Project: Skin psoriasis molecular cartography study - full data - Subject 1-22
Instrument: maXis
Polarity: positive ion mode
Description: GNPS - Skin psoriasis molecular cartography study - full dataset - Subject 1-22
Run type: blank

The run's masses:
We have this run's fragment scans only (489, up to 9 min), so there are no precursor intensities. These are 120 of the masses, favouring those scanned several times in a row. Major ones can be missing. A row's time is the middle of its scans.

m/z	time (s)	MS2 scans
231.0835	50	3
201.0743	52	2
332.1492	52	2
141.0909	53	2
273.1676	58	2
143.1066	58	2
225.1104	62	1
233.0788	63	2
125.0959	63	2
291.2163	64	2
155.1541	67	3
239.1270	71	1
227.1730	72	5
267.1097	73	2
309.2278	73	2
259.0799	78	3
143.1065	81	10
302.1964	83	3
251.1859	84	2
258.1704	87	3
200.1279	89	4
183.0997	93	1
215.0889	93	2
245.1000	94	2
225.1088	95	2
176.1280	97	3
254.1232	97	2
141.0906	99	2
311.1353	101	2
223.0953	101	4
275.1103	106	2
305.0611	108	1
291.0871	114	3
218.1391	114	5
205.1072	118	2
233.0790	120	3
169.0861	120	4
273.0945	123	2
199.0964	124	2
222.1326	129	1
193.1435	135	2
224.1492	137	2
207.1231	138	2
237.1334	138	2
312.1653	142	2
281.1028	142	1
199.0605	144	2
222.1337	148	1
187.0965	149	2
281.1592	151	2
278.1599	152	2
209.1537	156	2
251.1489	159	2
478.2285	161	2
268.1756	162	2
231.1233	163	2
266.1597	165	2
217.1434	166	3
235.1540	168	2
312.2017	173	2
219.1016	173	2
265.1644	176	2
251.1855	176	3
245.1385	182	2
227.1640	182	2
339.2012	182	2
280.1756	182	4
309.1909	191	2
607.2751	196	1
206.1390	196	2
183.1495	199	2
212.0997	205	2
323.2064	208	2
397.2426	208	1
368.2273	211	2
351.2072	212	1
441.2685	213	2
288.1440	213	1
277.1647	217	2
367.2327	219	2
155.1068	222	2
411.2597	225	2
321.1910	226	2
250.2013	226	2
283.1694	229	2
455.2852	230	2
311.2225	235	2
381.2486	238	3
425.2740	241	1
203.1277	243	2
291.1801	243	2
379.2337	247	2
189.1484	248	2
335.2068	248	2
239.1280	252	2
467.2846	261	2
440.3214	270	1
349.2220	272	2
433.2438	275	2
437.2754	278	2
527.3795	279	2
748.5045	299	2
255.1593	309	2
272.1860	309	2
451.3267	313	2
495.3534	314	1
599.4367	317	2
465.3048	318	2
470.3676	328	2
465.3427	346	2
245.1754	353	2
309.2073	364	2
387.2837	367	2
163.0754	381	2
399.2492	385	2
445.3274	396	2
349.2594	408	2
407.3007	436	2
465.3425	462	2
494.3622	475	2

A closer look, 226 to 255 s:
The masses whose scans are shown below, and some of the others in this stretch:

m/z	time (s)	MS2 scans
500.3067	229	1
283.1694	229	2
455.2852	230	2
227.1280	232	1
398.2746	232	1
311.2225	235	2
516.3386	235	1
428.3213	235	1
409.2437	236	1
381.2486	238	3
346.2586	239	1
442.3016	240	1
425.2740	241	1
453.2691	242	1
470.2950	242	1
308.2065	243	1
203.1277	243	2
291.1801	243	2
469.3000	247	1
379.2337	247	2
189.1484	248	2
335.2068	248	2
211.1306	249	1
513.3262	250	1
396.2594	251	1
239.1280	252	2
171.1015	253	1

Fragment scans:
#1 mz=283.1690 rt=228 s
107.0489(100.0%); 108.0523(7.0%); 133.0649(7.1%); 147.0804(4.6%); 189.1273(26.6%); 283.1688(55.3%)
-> Composition C19H23O2+; not identified further. (p = 1.00).
Possible structures for C19H24O3 [M+H-H2O]+ (probability):
- Centrolobol, Oc1ccc(CCCCC(O)CCc2ccc(O)cc2)cc1, p=0.10
- something else, p=0.90
Peak assignments:
- 283.1688 C19H23O2+ precursor
- 189.1273 C13H17O+ (C6H6O lost)
- 147.0804 C10H11O+ (C9H12O lost)
- 133.0649 C9H9O+ (C10H14O lost)
- 107.0489 C7H7O+ (C12H16O lost)

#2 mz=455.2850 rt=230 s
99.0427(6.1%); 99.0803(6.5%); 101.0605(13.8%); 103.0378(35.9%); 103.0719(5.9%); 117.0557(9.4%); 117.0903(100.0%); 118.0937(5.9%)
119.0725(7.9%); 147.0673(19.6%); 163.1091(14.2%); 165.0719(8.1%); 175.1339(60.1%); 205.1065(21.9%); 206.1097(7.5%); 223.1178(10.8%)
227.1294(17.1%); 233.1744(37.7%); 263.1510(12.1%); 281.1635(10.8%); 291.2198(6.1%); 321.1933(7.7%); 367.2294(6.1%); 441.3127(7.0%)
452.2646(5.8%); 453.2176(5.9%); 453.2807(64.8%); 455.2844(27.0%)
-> Likely formula C21H42O10 ([M+H]+, ion C21H43O10+). (p = 0.94).
Peak assignments:
- 455.2844 C21H43O10+ precursor
- 367.2294 C17H35O8+ (C4H8O2 lost)
- 233.1744 C12H25O4+
- 223.1178 C9H19O6+
- 205.1065 C9H17O5+
- 175.1339 C9H19O3+
- 117.0903 C6H13O2+
- 117.0557 C5H9O3+
- 103.0378 C4H7O3+
- 101.0605 C5H9O2+
- 99.0803 C6H11O+
- 99.0427 C5H7O2+

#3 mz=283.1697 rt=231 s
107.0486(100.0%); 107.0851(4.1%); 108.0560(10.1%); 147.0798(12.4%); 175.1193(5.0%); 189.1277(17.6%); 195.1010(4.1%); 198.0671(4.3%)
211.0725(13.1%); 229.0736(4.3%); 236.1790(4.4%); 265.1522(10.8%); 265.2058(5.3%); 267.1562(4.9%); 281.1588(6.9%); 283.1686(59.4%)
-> Likely formula C19H22O2 ([M+H]+, ion C19H23O2+). (p = 0.77).
Peak assignments:
- 283.1686 C19H23O2+ precursor
- 189.1277 C13H17O+ (C6H6O lost)
- 147.0798 C10H11O+ (C9H12O lost)
- 108.0560 C7H8O+•
- 107.0851 C8H11+ (C11H12O2 lost)
- 107.0486 C7H7O+ (C12H16O lost)

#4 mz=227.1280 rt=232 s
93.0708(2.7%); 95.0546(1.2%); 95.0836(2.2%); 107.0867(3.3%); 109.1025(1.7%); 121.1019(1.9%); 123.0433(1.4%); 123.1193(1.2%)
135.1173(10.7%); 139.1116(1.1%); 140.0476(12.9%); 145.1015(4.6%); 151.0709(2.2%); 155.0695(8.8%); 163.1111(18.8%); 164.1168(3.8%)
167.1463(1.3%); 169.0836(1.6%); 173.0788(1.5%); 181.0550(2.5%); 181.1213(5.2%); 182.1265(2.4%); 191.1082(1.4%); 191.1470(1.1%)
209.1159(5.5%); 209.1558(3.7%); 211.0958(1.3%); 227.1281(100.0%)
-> Composition C12H19O4+; not identified further. (p = 0.99).
Peak assignments:
- 227.1281 C12H19O4+ precursor
- 211.0958 C11H15O4+ (CH4 lost)
- 209.1159 C12H17O3+ (H2O lost)
- 181.1213 C11H17O2+ (CH2O2 lost)
- 163.1111 C11H15O+ (CH2O2 + H2O lost)
- 155.0695 C8H11O3+ (C4H8O lost)
- 145.1015 C11H13+
- 140.0476 C7H8O3+•
- 139.1116 C9H15O+ (C3H4O3 lost)
- 135.1173 C10H15+ (C2H4O4 lost)
- 123.0433 C7H7O2+ (C5H12O2 lost)
- 121.1019 C9H13+ (C3H6O4 lost)
- 107.0867 C8H11+ (C4H8O4 lost)
- 93.0708 C7H9+ (C5H10O4 lost)

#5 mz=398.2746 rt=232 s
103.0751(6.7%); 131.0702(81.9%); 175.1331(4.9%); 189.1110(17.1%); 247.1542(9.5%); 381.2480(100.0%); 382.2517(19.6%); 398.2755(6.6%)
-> Likely formula C18H36O8 ([M+NH4]+, ion C18H40NO8+). (p = 0.97).
Possible structures for C18H36O8 [M+NH4]+ (probability):
- CC(O)COC(C)COC(C)COC(C)COC(C)COC(C)C(=O)O (in silico), p=0.14
- CC(O)COC(C)COC(C)COC(C)COC(C)COCCC(=O)O, p=0.07
- CC(O)COC(C)COC(C)COC(C)C(=O)OC(C)COC(C)CO, p=0.07
- something else, p=0.72
Peak assignments:
- 398.2755 C18H40NO8+ precursor
- 381.2480 C18H37O8+ (NH3 lost)
- 189.1110 C9H17O4+
- 175.1331 C9H19O3+
- 131.0702 C6H11O3+
- 103.0751 C5H11O2+

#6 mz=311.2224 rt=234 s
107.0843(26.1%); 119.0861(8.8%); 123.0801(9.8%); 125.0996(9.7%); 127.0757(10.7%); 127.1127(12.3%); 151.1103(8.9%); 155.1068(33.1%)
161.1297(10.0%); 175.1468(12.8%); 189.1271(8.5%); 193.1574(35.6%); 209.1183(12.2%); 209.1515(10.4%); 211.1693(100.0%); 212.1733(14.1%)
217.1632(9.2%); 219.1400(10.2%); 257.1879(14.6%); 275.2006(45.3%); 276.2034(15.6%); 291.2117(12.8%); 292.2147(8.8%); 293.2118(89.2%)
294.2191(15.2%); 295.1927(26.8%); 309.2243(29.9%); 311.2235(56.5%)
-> Composition C18H31O4+; not identified further. (p = 0.99).
Peak assignments:
- 311.2235 C18H31O4+ precursor
- 294.2191 C18H30O3+•
- 293.2118 C18H29O3+ (H2O lost)
- 275.2006 C18H27O2+ (2 H2O lost)
- 257.1879 C18H25O+ (3 H2O lost)
- 211.1693 C13H23O2+ (C5H8O2 lost)
- 209.1183 C12H17O3+ (C6H14O lost)
- 193.1574 C13H21O+ (C5H10O3 lost)
- 175.1468 C13H19+ (C5H12O4 lost)
- 155.1068 C9H15O2+ (C9H16O2 lost)
- 127.1127 C8H15O+ (C10H16O3 lost)
- 127.0757 C7H11O2+ (C11H20O2 lost)
- 123.0801 C8H11O+ (C10H20O3 lost)
- 119.0861 C9H11+ (C9H20O4 lost)
- 107.0843 C8H11+

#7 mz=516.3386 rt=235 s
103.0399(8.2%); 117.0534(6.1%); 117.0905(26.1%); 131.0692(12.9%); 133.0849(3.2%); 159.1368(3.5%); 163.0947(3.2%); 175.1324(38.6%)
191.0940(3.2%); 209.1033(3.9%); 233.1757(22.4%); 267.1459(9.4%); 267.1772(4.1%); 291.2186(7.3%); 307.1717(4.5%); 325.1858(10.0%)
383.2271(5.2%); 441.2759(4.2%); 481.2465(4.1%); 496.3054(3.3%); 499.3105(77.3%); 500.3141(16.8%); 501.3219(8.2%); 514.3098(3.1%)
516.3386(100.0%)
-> Likely formula C23H46O11 ([M+NH4]+, ion C23H50NO11+). (p = 0.95).
Peak assignments:
- 516.3386 C23H50NO11+ precursor
- 499.3105 C23H47O11+ (NH3 lost)
- 383.2271 C17H35O9+ (C6H15NO2 lost)
- 325.1858 C14H29O8+ (C9H21NO3 lost)
- 267.1459 C14H21NO4+•
- 233.1757 C12H25O4+
- 209.1033 C8H17O6+
- 175.1324 C9H19O3+
- 159.1368 C9H19O2+
- 133.0849 C6H13O3+
- 131.0692 C6H11O3+
- 117.0905 C6H13O2+
- 117.0534 C5H9O3+
- 103.0399 C4H7O3+

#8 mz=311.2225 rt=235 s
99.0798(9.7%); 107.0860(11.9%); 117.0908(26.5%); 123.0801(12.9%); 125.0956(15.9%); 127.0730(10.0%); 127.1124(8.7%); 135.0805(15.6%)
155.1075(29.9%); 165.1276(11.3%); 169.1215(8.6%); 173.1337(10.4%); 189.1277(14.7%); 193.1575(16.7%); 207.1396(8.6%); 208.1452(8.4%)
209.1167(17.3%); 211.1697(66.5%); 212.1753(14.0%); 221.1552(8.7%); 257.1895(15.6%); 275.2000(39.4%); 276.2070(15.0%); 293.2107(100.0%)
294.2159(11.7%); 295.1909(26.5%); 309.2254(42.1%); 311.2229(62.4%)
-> Likely formula C18H30O4 ([M+H]+, ion C18H31O4+). (p = 0.74).
Peak assignments:
- 311.2229 C18H31O4+ precursor
- 295.1909 C17H27O4+ (CH4 lost)
- 293.2107 C18H29O3+ (H2O lost)
- 276.2070 C18H28O2+•
- 275.2000 C18H27O2+ (2 H2O lost)
- 257.1895 C18H25O+ (3 H2O lost)
- 211.1697 C13H23O2+ (C5H8O2 lost)
- 209.1167 C12H17O3+ (C6H14O lost)
- 193.1575 C13H21O+ (C5H10O3 lost)
- 169.1215 C10H17O2+ (C8H14O2 lost)
- 165.1276 C11H17O+ (C7H14O3 lost)
- 155.1075 C9H15O2+ (C9H16O2 lost)
- 135.0805 C9H11O+ (C9H20O3 lost)
- 127.1124 C8H15O+ (C10H16O3 lost)
- 125.0956 C8H13O+ (C10H18O3 lost)
- 123.0801 C8H11O+ (C10H20O3 lost)
- 117.0908 C6H13O2+ (C12H18O2 lost)
- 107.0860 C8H11+
- 99.0798 C6H11O+

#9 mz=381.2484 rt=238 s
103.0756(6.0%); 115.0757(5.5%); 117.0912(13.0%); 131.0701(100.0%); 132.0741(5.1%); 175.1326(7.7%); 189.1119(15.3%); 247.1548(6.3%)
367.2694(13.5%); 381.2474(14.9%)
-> Likely formula C18H36O8 ([M+H]+, ion C18H37O8+). (p = 0.97).
Possible structures for C18H36O8 [M+H]+ (probability):
- CC(O)COC(C)COC(C)COC(C)COC(C)COC(C)C(=O)O (in silico), p=0.15
- CC(O)COC(C)COC(C)COC(C)C(=O)OC(C)COC(C)CO, p=0.09
- CC(O)COC(C)COC(C)COC(C)COC(C)COCCC(=O)O, p=0.04
- something else, p=0.72
Peak assignments:
- 381.2474 C18H37O8+ precursor
- 247.1548 C12H23O5+ (C6H14O3 lost)
- 189.1119 C9H17O4+ (C9H20O4 lost)
- 175.1326 C9H19O3+
- 131.0701 C6H11O3+
- 117.0912 C6H13O2+
- 115.0757 C6H11O2+
- 103.0756 C5H11O2+

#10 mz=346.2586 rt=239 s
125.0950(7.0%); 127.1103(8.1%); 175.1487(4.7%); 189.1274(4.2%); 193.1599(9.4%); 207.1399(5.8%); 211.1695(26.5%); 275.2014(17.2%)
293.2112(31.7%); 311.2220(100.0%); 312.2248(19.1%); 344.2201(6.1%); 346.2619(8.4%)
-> Likely formula C18H32O5 ([M+NH4]+, ion C18H36NO5+). (p = 0.97).
Peak assignments:
- 346.2619 C18H36NO5+ precursor
- 311.2220 C18H31O4+ (H2O + NH3 lost)
- 293.2112 C18H29O3+ (2 H2O + NH3 lost)
- 275.2014 C18H27O2+
- 211.1695 C13H23O2+ (C5H13NO3 lost)
- 189.1274 C13H17O+
- 175.1487 C13H19+
- 125.0950 C8H13O+

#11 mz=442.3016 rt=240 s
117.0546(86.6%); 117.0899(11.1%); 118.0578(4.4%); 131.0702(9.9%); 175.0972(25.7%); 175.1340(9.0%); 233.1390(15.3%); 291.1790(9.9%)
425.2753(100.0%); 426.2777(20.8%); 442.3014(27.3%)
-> Likely formula C20H40O9 ([M+NH4]+, ion C20H44NO9+). (p = 0.97).
Possible structures for C20H40O9 [M+NH4]+ (probability):
- CC(O)COC(C)COC(C)COC(C)COC(C)COC(C)COCC(=O)O (in silico), p=0.15
- CC(CO)OCC(C)OCC(C)OCC(C)OCC(C)OCC(C)OCC(=O)O (in silico), p=0.05
- something else, p=0.80
Peak assignments:
- 442.3014 C20H44NO9+ precursor
- 425.2753 C20H41O9+ (NH3 lost)
- 233.1390 C11H21O5+
- 175.1340 C9H19O3+
- 175.0972 C8H15O4+
- 131.0702 C6H11O3+
- 117.0899 C6H13O2+
- 117.0546 C5H9O3+

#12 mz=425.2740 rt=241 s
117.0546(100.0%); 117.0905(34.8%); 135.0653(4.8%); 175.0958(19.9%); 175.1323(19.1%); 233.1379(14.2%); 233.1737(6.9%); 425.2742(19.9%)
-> Appears at about the same time as scan 11, and the two masses fit one molecule, C20H40O9, as [M+NH4]+ there and [M+H]+ here. That would make the ion C20H41O9+.
Possible structures for C20H40O9 [M+H]+ (probability):
- CC(O)COC(C)COC(C)COC(C)COC(C)COC(C)COCC(=O)O (in silico), p=0.14
- CC(CO)OCC(C)OCC(C)OCC(C)OCC(C)OCC(C)OCC(=O)O (in silico), p=0.03
- something else, p=0.83
Peak assignments:
- 425.2742 C20H41O9+ precursor
- 233.1737 C12H25O4+ (C8H16O5 lost)
- 233.1379 C11H21O5+ (C9H20O4 lost)
- 175.1323 C9H19O3+
- 175.0958 C8H15O4+
- 135.0653 C5H11O4+
- 117.0905 C6H13O2+
- 117.0546 C5H9O3+

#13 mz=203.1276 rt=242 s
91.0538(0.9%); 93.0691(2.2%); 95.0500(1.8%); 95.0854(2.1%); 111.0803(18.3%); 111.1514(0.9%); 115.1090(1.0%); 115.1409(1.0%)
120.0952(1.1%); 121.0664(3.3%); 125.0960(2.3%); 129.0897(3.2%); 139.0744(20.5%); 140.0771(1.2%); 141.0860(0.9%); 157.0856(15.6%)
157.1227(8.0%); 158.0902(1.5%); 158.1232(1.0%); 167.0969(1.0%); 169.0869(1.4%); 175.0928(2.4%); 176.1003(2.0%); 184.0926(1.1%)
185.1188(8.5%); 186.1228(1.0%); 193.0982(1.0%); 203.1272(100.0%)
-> Likely formula C10H18O4 ([M+H]+, ion C10H19O4+). (p = 0.96).
Possible structures for C10H18O4 [M+H]+ (probability):
- 8-ethoxy-8-oxooctanoic acid, CCOC(=O)CCCCCCC(=O)O, p=0.15
- something else, p=0.85
Peak assignments:
- 203.1272 C10H19O4+ precursor
- 169.0869 C9H13O3+
- 157.1227 C9H17O2+ (CH2O2 lost)
- 157.0856 C8H13O3+ (C2H6O lost)
- 139.0744 C8H11O2+
- 129.0897 C7H13O2+ (C3H6O2 lost)
- 125.0960 C8H13O+ (C2H6O3 lost)
- 111.0803 C7H11O+ (C3H8O3 lost)
- 95.0854 C7H11+ (C3H8O4 lost)
- 95.0500 C6H7O+
- 93.0691 C7H9+
- 91.0538 C7H7+

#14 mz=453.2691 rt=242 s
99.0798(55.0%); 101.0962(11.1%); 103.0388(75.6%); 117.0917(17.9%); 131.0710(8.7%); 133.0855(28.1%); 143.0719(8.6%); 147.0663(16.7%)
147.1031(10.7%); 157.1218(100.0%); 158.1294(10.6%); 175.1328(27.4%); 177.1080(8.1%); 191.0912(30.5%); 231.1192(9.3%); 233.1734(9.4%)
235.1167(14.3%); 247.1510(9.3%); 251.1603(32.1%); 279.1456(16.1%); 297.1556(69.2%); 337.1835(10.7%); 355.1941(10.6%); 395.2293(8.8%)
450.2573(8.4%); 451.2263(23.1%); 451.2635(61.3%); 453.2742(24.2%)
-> Composition C21H41O10+; not identified further. (p = 0.97).
Peak assignments:
- 453.2742 C21H41O10+ precursor
- 395.2293 C18H35O9+ (C3H6O lost)
- 355.1941 C15H31O9+ (C6H10O lost)
- 337.1835 C15H29O8+ (C6H12O2 lost)
- 297.1556 C12H25O8+ (C9H16O2 lost)
- 279.1456 C12H23O7+ (C9H18O3 lost)
- 235.1167 C10H19O6+
- 233.1734 C12H25O4+
- 191.0912 C8H15O5+
- 175.1328 C9H19O3+
- 157.1218 C9H17O2+
- 133.0855 C6H13O3+
- 131.0710 C6H11O3+
- 117.0917 C6H13O2+
- 103.0388 C4H7O3+
- 101.0962 C6H13O+
- 99.0798 C6H11O+

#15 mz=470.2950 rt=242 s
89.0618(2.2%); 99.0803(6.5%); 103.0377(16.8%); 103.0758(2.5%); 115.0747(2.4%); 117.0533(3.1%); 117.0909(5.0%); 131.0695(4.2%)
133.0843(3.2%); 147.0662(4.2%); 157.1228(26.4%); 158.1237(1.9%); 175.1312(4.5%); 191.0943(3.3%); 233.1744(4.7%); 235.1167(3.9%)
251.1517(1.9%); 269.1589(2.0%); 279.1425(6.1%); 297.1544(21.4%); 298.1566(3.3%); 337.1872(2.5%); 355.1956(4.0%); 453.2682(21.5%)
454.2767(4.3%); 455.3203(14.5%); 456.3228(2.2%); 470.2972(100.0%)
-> Likely formula C21H40O10 ([M+NH4]+, ion C21H44NO10+). (p = 0.92).
Possible structures for C21H40O10 [M+NH4]+ (probability):
- C=CCOCC(C)OCC(C)OCCOCCOCCOCCOCCOCC(=O)O (in silico), p=0.14
- something else, p=0.86
Peak assignments:
- 470.2972 C21H44NO10+ precursor
- 453.2682 C21H41O10+ (NH3 lost)
- 355.1956 C15H31O9+ (C6H13NO lost)
- 337.1872 C15H29O8+ (C6H15NO2 lost)
- 297.1544 C12H25O8+ (C9H19NO2 lost)
- 279.1425 C12H23O7+ (C9H21NO3 lost)
- 269.1589 C11H25O7+
- 235.1167 C10H19O6+
- 233.1744 C12H25O4+
- 191.0943 C11H13NO2+•
- 157.1228 C9H17O2+
- 147.0662 C6H11O4+
- 131.0695 C6H11O3+
- 117.0909 C6H13O2+
- 117.0533 C5H9O3+
- 115.0747 C6H11O2+
- 103.0758 C5H11O2+
- 103.0377 C4H7O3+
- 99.0803 C6H11O+

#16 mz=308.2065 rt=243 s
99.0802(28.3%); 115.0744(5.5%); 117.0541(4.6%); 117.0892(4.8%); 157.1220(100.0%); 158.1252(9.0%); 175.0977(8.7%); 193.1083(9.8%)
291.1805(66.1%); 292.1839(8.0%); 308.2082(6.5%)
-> Composition C14H30NO6+; not identified further. (p = 0.99).
Peak assignments:
- 308.2082 C14H30NO6+ precursor
- 291.1805 C14H27O6+ (NH3 lost)
- 193.1083 C8H17O5+ (C6H13NO lost)
- 175.0977 C8H15O4+ (C6H15NO2 lost)
- 157.1220 C9H17O2+ (C5H13NO4 lost)
- 117.0541 C5H9O3+ (C9H21NO3 lost)
- 115.0744 C6H11O2+ (C8H19NO4 lost)
- 99.0802 C6H11O+

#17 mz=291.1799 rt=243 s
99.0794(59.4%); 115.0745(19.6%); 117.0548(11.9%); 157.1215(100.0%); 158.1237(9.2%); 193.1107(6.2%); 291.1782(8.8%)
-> Composition C14H27O6+; not identified further. (p = 0.95).
Peak assignments:
- 291.1782 C14H27O6+ precursor
- 157.1215 C9H17O2+ (C5H10O4 lost)
- 117.0548 C5H9O3+ (C9H18O3 lost)
- 115.0745 C6H11O2+ (C8H16O4 lost)
- 99.0794 C6H11O+ (C8H16O5 lost)

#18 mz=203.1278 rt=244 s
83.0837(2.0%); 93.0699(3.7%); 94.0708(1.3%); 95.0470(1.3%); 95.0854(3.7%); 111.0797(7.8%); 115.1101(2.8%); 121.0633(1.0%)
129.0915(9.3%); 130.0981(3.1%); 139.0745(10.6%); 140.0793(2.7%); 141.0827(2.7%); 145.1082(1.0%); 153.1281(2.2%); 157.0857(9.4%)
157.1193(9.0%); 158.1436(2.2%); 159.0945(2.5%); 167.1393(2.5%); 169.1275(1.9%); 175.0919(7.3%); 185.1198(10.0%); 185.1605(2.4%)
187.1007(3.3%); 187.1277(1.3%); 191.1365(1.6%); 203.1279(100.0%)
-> Mass differences fit C2H6O to 157.0857. Small ions: 153.1281 C10H17O+, 129.0915 C7H13O2+, 95.0854 C7H11+.

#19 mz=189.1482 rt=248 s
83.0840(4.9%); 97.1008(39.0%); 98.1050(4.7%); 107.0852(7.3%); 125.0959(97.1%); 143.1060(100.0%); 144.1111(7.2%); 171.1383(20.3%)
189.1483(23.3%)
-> Likely formula C10H20O3 ([M+H]+, ion C10H21O3+). (p = 0.99). Class: Fatty Acyls.
Possible structures for C10H20O3 [M+H]+ (probability):
- ethyl 8-hydroxyoctanoate, CCOC(=O)CCCCCCCO, p=0.44
- r-ethyl-3-hydroxyoctanoate, CCCCCC(O)CC(=O)OCC, p=0.03
- something else, p=0.53
Peak assignments:
- 189.1483 C10H21O3+ precursor
- 171.1383 C10H19O2+ (H2O lost)
- 143.1060 C8H15O2+ (C2H6O lost)
- 125.0959 C8H13O+
- 107.0852 C8H11+
- 97.1008 C7H13+ (C3H8O3 lost)

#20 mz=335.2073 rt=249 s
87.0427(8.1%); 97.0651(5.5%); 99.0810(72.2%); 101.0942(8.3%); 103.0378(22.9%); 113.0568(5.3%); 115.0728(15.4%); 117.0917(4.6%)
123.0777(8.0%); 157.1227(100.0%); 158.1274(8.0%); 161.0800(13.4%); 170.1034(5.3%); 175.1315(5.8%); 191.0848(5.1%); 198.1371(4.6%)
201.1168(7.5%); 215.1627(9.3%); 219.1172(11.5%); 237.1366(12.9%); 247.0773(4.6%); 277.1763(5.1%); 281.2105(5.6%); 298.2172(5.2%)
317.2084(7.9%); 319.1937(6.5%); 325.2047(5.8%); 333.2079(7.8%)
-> Likely formula C16H30O7 ([M+H]+, ion C16H31O7+). (p = 0.81).
Peak assignments:
- 215.1627 C12H23O3+ (C4H8O4 lost)
- 175.1315 C9H19O3+ (C7H12O4 lost)
- 161.0800 C7H13O4+ (C9H18O3 lost)
- 157.1227 C9H17O2+ (C7H14O5 lost)
- 117.0917 C6H13O2+
- 103.0378 C4H7O3+
- 99.0810 C6H11O+
- 97.0651 C6H9O+
- 87.0427 C4H7O2+

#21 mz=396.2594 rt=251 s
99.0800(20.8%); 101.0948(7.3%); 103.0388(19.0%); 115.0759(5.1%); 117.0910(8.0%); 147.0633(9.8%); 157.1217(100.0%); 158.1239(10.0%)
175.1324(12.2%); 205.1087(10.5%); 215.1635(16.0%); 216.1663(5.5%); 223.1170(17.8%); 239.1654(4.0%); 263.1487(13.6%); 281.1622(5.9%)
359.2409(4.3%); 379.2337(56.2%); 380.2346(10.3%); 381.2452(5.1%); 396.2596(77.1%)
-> Likely formula C18H34O8 ([M+NH4]+, ion C18H38NO8+). (p = 0.97). Class: Carboxylic acids and derivatives.
Peak assignments:
- 396.2596 C18H38NO8+ precursor
- 379.2337 C18H35O8+ (NH3 lost)
- 263.1487 C12H23O6+ (C6H15NO2 lost)
- 223.1170 C9H19O6+ (C9H19NO2 lost)
- 215.1635 C12H23O3+ (C6H15NO5 lost)
- 205.1087 C12H15NO2+•
- 175.1324 C9H19O3+
- 157.1217 C9H17O2+
- 117.0910 C6H13O2+
- 115.0759 C6H11O2+
- 103.0388 C4H7O3+
- 101.0948 C6H13O+
- 99.0800 C6H11O+

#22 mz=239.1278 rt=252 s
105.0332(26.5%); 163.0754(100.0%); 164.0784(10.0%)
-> Likely formula C13H18O4 ([M+H]+, ion C13H19O4+). (p = 1.00). Class: Benzene and substituted derivatives.
Peak assignments:
- 163.0754 C10H11O2+ (C3H8O2 lost)
- 105.0332 C7H5O+ (C6H14O3 lost)

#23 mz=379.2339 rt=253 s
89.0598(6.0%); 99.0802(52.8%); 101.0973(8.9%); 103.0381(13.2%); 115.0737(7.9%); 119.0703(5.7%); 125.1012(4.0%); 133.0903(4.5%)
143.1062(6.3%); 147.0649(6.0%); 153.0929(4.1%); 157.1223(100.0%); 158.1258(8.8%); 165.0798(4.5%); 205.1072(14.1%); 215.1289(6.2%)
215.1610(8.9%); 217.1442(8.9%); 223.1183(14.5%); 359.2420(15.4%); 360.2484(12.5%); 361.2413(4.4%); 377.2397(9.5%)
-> Elutes with scan 21, and together they fit one molecule, C18H34O8, as [M+NH4]+ there and [M+H]+ here. So this ion is probably C18H35O8+.
Peak assignments:
- 223.1183 C9H19O6+ (C9H16O2 lost)
- 217.1442 C11H21O4+ (C7H14O4 lost)
- 215.1289 C11H19O4+ (C7H16O4 lost)
- 205.1072 C9H17O5+ (C9H18O3 lost)
- 157.1223 C9H17O2+
- 147.0649 C6H11O4+
- 143.1062 C8H15O2+
- 119.0703 C5H11O3+
- 103.0381 C4H7O3+
- 99.0802 C6H11O+
- 89.0598 C4H9O2+

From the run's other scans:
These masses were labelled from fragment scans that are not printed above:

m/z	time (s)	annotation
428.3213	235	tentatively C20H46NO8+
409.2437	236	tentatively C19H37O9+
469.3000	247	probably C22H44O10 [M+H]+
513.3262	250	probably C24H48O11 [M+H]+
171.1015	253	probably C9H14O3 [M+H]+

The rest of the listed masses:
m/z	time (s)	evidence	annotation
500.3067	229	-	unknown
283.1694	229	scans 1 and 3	probably C19H22O2 [M+H]+
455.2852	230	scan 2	probably C21H42O10 [M+H]+
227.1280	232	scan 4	C12H19O4+
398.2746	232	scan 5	probably C18H36O8 [M+NH4]+
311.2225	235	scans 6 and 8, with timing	probably [M+H-H2O]+ of the molecule that gives 346.2586 (C18H32O5)
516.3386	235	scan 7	probably C23H46O11 [M+NH4]+
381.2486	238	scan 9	probably C18H36O8 [M+H]+
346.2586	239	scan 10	probably C18H32O5 [M+NH4]+
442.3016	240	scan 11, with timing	probably [M+NH4]+ of the molecule that gives 425.2740 (C20H40O9)
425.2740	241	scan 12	probably C20H40O9 [M+H]+
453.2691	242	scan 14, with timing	probably [M+H]+ of the molecule that gives 470.2950 (C21H40O10)
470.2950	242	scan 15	probably C21H40O10 [M+NH4]+
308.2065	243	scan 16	C14H30NO6+
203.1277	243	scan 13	probably C10H18O4 [M+H]+
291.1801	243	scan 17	C14H27O6+
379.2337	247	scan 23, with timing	probably [M+H]+ of the molecule that gives 396.2594 (C18H34O8)
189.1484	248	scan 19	probably C10H20O3 [M+H]+
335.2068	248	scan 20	probably C16H30O7 [M+H]+
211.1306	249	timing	probably [M+Na]+ of the molecule that gives 189.1484 (C10H20O3)
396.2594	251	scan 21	probably C18H34O8 [M+NH4]+
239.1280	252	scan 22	probably C13H18O4 [M+H]+

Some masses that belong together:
- At 239 s, 2 masses probably come from one molecule, C18H32O5: 346.2586 [M+NH4]+ and 311.2225 [M+H-H2O]+.
- At 241 s, 2 masses probably come from one molecule, C20H40O9: 425.2740 [M+H]+ and 442.3016 [M+NH4]+.
- At 242 s, 2 masses probably come from one molecule, C21H40O10: 470.2950 [M+NH4]+ and 453.2691 [M+H]+.
- At 248 s, 2 masses probably come from one molecule, C10H20O3: 189.1484 [M+H]+ and 211.1306 [M+Na]+.
- At 251 s, 2 masses probably come from one molecule, C18H34O8: 396.2594 [M+NH4]+ and 379.2337 [M+H]+.